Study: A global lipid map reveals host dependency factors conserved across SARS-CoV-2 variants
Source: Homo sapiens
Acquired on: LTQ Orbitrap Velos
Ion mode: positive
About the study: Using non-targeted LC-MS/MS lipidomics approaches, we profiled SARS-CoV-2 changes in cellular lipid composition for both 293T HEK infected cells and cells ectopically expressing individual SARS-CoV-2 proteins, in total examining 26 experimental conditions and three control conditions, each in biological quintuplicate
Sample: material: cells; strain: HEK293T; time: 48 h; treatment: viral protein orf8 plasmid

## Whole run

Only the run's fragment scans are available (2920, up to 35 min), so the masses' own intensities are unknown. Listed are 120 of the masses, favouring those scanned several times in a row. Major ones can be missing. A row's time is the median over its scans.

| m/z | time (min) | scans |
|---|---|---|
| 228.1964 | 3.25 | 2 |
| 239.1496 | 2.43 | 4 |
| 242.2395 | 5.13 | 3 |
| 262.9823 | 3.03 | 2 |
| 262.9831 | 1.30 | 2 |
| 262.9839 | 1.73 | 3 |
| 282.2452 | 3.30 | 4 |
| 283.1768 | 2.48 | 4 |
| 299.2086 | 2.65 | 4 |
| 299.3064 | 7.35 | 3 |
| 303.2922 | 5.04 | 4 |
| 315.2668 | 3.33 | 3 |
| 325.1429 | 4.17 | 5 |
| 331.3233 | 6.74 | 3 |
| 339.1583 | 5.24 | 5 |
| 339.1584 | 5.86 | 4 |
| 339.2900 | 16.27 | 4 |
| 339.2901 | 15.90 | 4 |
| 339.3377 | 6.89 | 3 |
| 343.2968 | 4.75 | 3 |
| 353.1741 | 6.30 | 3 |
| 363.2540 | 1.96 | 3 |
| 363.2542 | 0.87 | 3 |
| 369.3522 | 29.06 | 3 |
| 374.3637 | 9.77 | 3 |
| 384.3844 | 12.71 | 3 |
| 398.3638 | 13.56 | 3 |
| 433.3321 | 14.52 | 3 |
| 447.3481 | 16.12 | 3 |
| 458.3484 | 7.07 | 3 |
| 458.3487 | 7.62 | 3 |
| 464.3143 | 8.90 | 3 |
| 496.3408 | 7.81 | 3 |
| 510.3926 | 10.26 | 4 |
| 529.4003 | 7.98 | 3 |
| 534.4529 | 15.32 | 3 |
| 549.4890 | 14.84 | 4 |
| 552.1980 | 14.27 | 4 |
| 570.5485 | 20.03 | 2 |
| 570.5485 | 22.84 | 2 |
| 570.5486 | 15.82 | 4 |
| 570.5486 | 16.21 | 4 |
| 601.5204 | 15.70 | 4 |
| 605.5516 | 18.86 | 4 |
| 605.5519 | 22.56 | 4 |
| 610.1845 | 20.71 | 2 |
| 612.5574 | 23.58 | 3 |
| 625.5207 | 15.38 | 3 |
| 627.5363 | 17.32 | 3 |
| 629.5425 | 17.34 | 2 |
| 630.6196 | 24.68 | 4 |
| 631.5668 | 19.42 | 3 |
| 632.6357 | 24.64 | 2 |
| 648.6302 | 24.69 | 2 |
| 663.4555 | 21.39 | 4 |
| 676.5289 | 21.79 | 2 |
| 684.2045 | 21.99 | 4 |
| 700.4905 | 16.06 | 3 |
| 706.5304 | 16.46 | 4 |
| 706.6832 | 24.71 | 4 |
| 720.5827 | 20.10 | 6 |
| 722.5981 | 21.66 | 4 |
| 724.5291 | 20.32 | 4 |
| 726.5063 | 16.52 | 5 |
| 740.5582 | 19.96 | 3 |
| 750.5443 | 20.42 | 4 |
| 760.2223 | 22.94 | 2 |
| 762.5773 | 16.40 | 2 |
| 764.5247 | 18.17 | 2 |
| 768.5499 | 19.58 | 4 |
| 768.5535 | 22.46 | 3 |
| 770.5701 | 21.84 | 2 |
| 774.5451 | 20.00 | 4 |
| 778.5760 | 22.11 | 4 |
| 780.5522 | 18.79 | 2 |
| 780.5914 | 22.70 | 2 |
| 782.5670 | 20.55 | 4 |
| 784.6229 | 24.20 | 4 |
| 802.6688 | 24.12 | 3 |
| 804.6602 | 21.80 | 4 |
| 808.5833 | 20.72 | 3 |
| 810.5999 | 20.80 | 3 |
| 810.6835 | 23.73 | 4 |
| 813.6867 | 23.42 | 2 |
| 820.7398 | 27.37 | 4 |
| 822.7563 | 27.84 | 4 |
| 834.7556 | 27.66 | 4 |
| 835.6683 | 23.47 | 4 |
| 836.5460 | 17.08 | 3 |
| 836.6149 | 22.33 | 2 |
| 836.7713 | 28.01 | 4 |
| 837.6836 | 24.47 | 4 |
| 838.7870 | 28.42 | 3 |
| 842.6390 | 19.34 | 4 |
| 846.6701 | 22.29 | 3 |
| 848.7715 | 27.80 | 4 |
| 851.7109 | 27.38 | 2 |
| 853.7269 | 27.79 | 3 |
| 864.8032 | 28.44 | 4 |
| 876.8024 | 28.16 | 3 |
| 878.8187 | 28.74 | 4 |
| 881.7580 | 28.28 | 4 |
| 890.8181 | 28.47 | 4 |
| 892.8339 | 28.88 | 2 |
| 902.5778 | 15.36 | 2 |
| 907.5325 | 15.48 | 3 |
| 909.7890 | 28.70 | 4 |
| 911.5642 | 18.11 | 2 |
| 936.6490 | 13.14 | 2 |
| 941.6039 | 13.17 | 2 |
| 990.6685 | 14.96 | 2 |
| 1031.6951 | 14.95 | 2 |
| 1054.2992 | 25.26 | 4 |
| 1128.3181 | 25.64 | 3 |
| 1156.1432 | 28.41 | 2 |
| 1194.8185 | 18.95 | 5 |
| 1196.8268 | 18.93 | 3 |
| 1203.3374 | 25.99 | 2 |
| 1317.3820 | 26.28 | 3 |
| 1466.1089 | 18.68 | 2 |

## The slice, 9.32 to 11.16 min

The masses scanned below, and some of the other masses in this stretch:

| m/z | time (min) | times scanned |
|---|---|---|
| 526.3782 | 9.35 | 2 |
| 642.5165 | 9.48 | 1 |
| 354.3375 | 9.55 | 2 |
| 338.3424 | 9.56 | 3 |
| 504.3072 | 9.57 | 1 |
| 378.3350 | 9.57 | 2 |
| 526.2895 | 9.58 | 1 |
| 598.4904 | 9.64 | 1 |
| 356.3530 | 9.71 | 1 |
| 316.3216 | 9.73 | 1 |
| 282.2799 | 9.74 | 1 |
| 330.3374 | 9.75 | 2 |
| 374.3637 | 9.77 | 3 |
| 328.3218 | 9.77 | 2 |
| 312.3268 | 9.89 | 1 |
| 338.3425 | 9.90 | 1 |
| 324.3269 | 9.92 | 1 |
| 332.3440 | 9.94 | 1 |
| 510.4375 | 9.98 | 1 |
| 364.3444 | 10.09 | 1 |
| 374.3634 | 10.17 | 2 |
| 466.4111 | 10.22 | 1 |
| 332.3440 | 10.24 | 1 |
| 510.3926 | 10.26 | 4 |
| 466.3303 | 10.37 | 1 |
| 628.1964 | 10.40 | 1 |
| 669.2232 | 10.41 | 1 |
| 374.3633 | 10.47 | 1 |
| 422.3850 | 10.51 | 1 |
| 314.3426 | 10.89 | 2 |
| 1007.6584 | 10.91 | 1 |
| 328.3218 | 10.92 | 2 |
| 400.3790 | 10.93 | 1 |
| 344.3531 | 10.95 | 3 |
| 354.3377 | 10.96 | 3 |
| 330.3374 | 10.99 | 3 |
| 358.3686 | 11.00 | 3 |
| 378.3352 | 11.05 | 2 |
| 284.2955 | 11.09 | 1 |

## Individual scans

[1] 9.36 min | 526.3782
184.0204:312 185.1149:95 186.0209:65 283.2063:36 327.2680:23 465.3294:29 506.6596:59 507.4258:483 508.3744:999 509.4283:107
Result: Composition C26H55NO7P+; not identified further. The selected precursor is its M+2 isotope peak.

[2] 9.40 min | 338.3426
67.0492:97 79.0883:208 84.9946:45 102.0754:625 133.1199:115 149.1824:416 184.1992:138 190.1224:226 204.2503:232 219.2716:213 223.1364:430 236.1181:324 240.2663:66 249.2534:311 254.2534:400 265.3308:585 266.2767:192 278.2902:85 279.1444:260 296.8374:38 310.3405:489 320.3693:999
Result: Ion formula probably C22H44NO+. A better scan would help confirm this. Much of the strong signal is not assigned to this ion.

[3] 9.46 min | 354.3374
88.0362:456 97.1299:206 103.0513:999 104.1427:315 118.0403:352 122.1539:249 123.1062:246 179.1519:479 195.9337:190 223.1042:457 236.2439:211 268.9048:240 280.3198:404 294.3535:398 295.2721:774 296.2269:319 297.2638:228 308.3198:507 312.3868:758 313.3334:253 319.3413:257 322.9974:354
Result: Ion formula probably C22H44NO2+. Much of the strong signal is not assigned to this ion.

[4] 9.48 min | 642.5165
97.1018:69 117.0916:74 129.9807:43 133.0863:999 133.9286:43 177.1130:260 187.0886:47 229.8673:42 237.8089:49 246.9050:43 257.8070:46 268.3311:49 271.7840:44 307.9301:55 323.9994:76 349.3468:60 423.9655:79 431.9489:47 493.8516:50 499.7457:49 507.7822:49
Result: Likely formula C33H68O10 ([M+NH4]+, ion C33H72NO10+). Class: Organooxygen compounds. A better scan would help confirm this.
Fragment ions:
- 349.3468 = C24H45O+
- 177.1130 = C8H17O4+
- 133.0863 = C6H13O3+
- 117.0916 = C6H13O2+
- 97.1018 = C7H13+
Ranked candidates for C33H68O10 [M+NH4]+:
- CCCCCCCCCCCCCCCOCCOCCOCCOCCOCCOCCOCCOCCOCCO (35%)
- other (65%)

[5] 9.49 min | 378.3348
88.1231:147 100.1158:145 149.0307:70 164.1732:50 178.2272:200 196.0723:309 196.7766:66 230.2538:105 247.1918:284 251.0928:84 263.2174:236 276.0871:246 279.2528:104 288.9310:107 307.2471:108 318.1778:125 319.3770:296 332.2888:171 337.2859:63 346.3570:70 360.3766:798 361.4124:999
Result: Ion formula probably C22H45NNaO2+. Another ion of the same compound would help confirm this. Much of the strong signal is not assigned to this ion.

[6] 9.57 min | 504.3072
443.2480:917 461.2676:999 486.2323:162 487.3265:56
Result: Tentatively the lipid LPE 18:0 (C23H48NO7P, [M+Na]+). Much of the strong signal is not assigned to this ion.

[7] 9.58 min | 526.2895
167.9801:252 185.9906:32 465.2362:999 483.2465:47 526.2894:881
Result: Elutes with scan 6, and the two masses fit one molecule, C23H48NO7P, as [M+Na]+ there and [M+2Na-H]+ here. Going by this scan only: Candidate ion formulas, none certain: C27H41N3NaO6+, score 0.13.

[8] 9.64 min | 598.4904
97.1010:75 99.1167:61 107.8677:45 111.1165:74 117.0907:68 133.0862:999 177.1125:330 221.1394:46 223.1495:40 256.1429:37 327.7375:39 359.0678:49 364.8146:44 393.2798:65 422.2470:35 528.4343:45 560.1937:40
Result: Likely formula C31H64O9 ([M+NH4]+, ion C31H68NO9+). Class: Organooxygen compounds.
Fragment ions:
- 117.0907 = C6H13O2+
- 111.1165 = C8H15+
- 99.1167 = C7H15+
- 97.1010 = C7H13+
Ranked candidates for C31H64O9 [M+NH4]+:
- CCCCCCCCCCCCCCCOCCOCCOCCOCCOCCOCCOCCOCCO (48%)
- CC(C)CCCC(C)CCCC(C)CCOCCOCCOCCOCCOCCOCCOCCOCCO (7%)
- other (45%)

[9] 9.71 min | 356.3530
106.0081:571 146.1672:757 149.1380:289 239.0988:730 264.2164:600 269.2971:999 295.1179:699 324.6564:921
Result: Composition C22H46NO2+; not identified further. Much of the strong signal is not assigned to this ion.

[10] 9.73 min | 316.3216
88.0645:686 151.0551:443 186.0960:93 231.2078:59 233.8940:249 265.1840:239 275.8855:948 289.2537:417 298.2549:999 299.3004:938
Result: Composition C19H42NO2+; not identified further. Much of the strong signal is not assigned to this ion.

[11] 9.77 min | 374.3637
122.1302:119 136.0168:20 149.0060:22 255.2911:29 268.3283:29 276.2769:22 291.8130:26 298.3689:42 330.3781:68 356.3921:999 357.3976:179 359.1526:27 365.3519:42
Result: Ion formula probably C22H48NO3+. Another ion of the same compound would help confirm this. Much of the strong signal is not assigned to this ion.

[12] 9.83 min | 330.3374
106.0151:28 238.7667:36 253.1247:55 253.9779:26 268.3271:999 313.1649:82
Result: Composition C20H44NO2+; not identified further. Much of the strong signal is not assigned to this ion.

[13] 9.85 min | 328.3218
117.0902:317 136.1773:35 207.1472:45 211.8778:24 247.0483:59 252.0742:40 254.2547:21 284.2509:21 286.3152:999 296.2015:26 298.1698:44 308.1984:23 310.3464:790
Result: Composition C20H42NO2+; not identified further. Much of the strong signal is not assigned to this ion.

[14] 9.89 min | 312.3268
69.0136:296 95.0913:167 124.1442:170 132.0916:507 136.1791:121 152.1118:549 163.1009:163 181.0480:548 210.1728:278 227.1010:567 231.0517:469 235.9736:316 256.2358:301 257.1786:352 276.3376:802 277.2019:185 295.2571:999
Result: Ion formula probably C20H42NO+. A better scan would help confirm this. Much of the strong signal is not assigned to this ion.

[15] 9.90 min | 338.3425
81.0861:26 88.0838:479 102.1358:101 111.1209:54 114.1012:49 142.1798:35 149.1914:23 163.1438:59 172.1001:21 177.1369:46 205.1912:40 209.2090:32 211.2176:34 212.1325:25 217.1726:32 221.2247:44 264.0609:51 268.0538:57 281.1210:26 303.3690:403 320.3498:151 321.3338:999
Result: Ion formula probably C22H44NO+. A better scan would help confirm this. Much of the strong signal is not assigned to this ion.

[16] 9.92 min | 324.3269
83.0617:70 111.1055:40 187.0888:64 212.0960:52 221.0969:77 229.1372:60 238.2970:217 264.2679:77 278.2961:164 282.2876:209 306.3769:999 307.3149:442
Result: Ion formula probably C21H42NO+. A better scan would help confirm this. Much of the strong signal is not assigned to this ion.

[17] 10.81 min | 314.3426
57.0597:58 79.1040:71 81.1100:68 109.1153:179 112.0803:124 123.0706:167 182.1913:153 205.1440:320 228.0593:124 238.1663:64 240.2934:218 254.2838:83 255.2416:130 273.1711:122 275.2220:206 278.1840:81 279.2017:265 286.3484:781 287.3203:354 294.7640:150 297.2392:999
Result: Ion formula probably C20H44NO+. A better scan would help confirm this. Much of the strong signal is not assigned to this ion.

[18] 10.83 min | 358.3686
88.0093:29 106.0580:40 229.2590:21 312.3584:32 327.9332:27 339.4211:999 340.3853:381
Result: Ion formula probably C22H48NO2+.

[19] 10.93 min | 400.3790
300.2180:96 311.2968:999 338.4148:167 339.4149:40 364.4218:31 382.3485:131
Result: Ion formula probably C24H50NO3+. A better scan would help confirm this.

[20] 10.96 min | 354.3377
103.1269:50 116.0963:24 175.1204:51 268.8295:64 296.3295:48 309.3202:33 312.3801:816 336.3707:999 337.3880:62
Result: Ion formula probably C22H44NO2+. A better scan would help confirm this. Much of the strong signal is not assigned to this ion.

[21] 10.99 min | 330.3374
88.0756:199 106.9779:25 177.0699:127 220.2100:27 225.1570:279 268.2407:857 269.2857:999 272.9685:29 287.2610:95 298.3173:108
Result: Composition C20H44NO2+; not identified further.

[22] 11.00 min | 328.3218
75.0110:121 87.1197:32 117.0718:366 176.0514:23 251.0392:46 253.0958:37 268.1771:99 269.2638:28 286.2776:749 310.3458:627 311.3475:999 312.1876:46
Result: Composition C20H42NO2+; not identified further. Much of the strong signal is not assigned to this ion.

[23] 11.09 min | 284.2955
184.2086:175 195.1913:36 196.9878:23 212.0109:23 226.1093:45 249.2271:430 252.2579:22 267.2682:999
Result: Composition C18H38NO+; not identified further.
Fragment ions:
- 267.2682 = C18H35O+ (loss of NH3)

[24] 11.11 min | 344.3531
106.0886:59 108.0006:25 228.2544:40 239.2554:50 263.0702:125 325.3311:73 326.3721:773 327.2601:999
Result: Ion formula probably C21H46NO2+. Much of the strong signal is not assigned to this ion.

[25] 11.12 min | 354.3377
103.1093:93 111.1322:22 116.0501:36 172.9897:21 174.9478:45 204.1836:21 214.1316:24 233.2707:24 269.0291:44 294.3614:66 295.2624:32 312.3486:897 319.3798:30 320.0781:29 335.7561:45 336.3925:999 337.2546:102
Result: Ion formula probably C22H44NO2+. A better scan would help confirm this. Much of the strong signal is not assigned to this ion.

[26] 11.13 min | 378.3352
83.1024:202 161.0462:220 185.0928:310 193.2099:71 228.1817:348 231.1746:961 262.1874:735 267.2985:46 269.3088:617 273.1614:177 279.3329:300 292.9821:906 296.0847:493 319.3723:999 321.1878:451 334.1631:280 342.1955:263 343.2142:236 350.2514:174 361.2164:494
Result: Ion formula probably C22H45NNaO2+. Another ion of the same compound would help confirm this. Much of the strong signal is not assigned to this ion.

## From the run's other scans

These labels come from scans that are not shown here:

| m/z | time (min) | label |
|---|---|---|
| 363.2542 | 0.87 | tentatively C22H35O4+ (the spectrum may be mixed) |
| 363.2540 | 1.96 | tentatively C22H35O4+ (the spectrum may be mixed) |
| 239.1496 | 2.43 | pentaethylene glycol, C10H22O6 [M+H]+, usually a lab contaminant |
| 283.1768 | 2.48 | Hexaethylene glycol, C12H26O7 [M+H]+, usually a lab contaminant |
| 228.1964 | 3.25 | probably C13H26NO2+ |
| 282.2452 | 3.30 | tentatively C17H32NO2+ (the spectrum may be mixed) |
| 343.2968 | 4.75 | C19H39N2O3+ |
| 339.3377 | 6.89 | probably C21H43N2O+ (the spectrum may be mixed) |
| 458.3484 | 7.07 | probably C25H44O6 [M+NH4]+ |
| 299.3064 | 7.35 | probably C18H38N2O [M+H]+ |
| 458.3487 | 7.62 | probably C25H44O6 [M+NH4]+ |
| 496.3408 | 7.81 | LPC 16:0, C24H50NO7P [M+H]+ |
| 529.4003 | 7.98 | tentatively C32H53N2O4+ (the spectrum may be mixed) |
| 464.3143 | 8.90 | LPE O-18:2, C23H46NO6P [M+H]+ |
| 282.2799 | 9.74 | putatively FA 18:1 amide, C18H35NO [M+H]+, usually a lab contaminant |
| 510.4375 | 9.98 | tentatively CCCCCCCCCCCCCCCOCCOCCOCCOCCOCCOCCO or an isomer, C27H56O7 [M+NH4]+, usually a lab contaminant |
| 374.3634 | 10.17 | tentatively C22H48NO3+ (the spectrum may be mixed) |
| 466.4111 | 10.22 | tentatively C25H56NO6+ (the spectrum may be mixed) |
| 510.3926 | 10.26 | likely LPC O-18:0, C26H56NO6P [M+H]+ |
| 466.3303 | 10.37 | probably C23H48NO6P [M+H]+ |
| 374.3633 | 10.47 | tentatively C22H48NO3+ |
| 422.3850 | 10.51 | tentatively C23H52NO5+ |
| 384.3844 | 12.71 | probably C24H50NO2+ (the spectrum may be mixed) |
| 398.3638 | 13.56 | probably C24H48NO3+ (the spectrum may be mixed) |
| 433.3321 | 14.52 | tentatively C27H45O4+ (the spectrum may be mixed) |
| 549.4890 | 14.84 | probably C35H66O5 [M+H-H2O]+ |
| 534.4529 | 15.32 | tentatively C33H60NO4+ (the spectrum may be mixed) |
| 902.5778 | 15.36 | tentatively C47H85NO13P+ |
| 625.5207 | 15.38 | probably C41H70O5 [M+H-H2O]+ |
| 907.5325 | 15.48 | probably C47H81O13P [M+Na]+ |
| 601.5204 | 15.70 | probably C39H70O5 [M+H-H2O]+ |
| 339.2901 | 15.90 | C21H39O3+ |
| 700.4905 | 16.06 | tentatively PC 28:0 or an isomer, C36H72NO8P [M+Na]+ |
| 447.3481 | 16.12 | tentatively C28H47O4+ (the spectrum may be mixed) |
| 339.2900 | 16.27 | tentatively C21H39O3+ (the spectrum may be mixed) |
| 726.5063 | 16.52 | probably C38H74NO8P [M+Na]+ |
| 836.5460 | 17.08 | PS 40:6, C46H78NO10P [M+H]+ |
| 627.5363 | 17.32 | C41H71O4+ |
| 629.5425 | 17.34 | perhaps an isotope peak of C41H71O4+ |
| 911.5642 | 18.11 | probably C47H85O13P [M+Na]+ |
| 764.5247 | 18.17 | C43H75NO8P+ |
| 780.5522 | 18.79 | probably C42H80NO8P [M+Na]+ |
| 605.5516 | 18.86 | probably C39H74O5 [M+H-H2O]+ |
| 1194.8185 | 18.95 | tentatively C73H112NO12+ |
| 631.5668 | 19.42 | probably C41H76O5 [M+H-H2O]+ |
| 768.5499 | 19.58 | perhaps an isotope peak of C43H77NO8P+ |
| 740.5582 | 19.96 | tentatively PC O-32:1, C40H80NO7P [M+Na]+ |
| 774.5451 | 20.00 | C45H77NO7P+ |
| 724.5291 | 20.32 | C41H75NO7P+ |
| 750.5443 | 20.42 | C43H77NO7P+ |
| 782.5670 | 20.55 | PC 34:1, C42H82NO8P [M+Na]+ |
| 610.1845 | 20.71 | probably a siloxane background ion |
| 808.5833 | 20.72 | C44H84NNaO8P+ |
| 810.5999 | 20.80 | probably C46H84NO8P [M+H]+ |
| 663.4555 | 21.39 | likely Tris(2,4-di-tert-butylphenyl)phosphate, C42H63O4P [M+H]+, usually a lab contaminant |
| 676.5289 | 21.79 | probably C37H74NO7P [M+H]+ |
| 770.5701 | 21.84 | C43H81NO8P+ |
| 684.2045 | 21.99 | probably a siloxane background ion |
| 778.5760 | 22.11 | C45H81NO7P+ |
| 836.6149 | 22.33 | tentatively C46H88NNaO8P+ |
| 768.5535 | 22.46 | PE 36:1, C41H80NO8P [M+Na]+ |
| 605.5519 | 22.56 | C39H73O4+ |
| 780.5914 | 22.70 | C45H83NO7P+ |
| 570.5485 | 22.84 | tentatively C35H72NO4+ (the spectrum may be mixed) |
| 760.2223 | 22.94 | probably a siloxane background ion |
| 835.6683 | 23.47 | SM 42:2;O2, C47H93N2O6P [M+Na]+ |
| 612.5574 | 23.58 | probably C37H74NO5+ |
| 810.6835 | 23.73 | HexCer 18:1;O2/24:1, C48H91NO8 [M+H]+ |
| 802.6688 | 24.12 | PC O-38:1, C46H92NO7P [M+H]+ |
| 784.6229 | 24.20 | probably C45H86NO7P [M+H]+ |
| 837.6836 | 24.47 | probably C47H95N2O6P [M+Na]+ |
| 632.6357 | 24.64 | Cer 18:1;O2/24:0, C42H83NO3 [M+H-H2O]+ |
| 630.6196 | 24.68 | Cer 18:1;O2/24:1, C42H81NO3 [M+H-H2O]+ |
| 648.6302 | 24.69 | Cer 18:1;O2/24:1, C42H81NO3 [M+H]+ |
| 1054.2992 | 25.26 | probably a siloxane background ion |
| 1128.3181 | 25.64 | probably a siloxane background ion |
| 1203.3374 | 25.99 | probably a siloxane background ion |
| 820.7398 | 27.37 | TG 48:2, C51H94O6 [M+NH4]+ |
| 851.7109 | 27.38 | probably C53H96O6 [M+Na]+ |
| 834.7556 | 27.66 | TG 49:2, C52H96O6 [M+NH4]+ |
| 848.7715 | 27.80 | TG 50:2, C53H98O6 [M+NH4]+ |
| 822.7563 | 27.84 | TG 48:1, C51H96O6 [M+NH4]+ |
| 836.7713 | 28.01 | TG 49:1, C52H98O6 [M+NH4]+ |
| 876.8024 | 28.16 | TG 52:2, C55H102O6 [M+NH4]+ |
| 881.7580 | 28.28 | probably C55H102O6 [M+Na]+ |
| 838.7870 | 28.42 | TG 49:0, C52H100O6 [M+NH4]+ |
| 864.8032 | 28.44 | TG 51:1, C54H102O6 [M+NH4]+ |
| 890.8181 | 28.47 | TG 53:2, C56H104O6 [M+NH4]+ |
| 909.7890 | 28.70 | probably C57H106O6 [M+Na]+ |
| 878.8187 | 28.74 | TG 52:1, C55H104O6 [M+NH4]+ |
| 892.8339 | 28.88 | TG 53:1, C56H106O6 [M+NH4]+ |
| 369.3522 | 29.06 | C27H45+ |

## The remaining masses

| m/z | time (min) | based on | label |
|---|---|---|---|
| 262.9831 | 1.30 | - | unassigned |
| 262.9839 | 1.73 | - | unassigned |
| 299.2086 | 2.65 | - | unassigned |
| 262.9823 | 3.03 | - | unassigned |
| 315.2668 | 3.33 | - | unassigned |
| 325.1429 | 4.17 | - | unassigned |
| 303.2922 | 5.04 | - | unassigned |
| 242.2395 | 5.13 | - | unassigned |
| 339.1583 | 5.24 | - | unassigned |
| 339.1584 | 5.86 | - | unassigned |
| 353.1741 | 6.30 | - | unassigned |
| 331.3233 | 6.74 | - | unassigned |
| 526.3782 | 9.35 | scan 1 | perhaps an isotope peak of C26H55NO7P+ |
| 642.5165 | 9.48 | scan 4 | probably C33H68O10 [M+NH4]+ |
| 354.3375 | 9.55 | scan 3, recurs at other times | tentatively C22H44NO2+ (the spectrum may be mixed) (perhaps background, or a peak's tail) |
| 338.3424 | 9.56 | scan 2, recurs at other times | tentatively C22H44NO+ (the spectrum may be mixed) (perhaps background, or a peak's tail) |
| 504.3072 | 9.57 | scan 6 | tentatively LPE 18:0, C23H48NO7P [M+Na]+ (the spectrum may be mixed) |
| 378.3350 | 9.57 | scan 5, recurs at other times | tentatively C22H45NNaO2+ (the spectrum may be mixed) (perhaps background, or a peak's tail) |
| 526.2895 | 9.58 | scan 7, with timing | probably [M+2Na-H]+ of the molecule that gives 504.3072 (tentatively LPE 18:0) |
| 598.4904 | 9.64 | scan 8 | probably C31H64O9 [M+NH4]+ |
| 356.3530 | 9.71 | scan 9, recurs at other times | probably C22H46NO2+ (the spectrum may be mixed) (perhaps background, or a peak's tail) |
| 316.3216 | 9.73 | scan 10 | probably C19H42NO2+ (the spectrum may be mixed) |
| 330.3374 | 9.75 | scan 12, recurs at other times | probably C20H44NO2+ (the spectrum may be mixed) (perhaps background, or a peak's tail) |
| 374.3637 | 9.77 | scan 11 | tentatively C22H48NO3+ (the spectrum may be mixed) |
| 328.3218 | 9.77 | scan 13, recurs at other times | probably C20H42NO2+ (the spectrum may be mixed) (perhaps background, or a peak's tail) |
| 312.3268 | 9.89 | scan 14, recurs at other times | tentatively C20H42NO+ (the spectrum may be mixed) (perhaps background, or a peak's tail) |
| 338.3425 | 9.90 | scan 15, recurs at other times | tentatively C22H44NO+ (the spectrum may be mixed) (perhaps background, or a peak's tail) |
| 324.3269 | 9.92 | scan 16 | tentatively C21H42NO+ (the spectrum may be mixed) |
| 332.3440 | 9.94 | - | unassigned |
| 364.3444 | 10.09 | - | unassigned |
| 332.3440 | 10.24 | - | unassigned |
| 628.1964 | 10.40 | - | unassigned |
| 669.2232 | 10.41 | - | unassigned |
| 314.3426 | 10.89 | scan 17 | tentatively C20H44NO+ (the spectrum may be mixed) |
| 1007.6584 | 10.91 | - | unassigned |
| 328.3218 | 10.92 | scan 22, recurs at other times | probably C20H42NO2+ (the spectrum may be mixed) (perhaps background, or a peak's tail) |
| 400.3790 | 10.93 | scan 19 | tentatively C24H50NO3+ |
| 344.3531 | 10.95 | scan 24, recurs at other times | tentatively C21H46NO2+ (the spectrum may be mixed) (perhaps background, or a peak's tail) |
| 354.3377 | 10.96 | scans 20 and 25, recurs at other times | tentatively C22H44NO2+ (the spectrum may be mixed) (perhaps background, or a peak's tail) |
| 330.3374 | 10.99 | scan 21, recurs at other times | probably C20H44NO2+ (perhaps background, or a peak's tail) |
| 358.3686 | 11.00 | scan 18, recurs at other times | tentatively C22H48NO2+ (perhaps background, or a peak's tail) |
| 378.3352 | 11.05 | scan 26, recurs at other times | tentatively C22H45NNaO2+ (the spectrum may be mixed) (perhaps background, or a peak's tail) |
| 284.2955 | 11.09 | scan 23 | C18H38NO+ |
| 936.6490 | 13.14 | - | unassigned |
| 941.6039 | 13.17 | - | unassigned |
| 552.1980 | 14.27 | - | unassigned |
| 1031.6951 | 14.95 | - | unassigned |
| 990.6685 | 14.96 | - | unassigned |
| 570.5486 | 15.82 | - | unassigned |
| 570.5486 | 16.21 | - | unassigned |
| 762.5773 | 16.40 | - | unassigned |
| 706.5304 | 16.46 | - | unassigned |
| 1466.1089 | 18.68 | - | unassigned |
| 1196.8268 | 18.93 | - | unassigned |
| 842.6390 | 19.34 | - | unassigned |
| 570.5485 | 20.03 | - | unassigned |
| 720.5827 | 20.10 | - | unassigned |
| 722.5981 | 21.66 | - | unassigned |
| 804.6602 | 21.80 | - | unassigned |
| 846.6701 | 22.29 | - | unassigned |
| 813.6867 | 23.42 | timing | probably [M+H]+ of the molecule that gives 835.6683 (SM 42:2;O2) |
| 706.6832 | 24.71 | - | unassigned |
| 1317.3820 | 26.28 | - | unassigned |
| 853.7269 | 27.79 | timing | probably [M+Na]+ of the molecule that gives 848.7715 (TG 50:2) |
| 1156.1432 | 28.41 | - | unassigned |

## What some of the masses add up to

- At 9.57 min, 2 masses probably come from one molecule, tentatively LPE 18:0 (C23H48NO7P): 504.3072 [M+Na]+ and 526.2895 [M+2Na-H]+.
- At 23.47 min, 2 masses probably come from one molecule, SM 42:2;O2 (C47H93N2O6P): 835.6683 [M+Na]+ and 813.6867 [M+H]+.
- At 27.80 min, 2 masses probably come from one molecule, TG 50:2 (C53H98O6): 848.7715 [M+NH4]+ and 853.7269 [M+Na]+.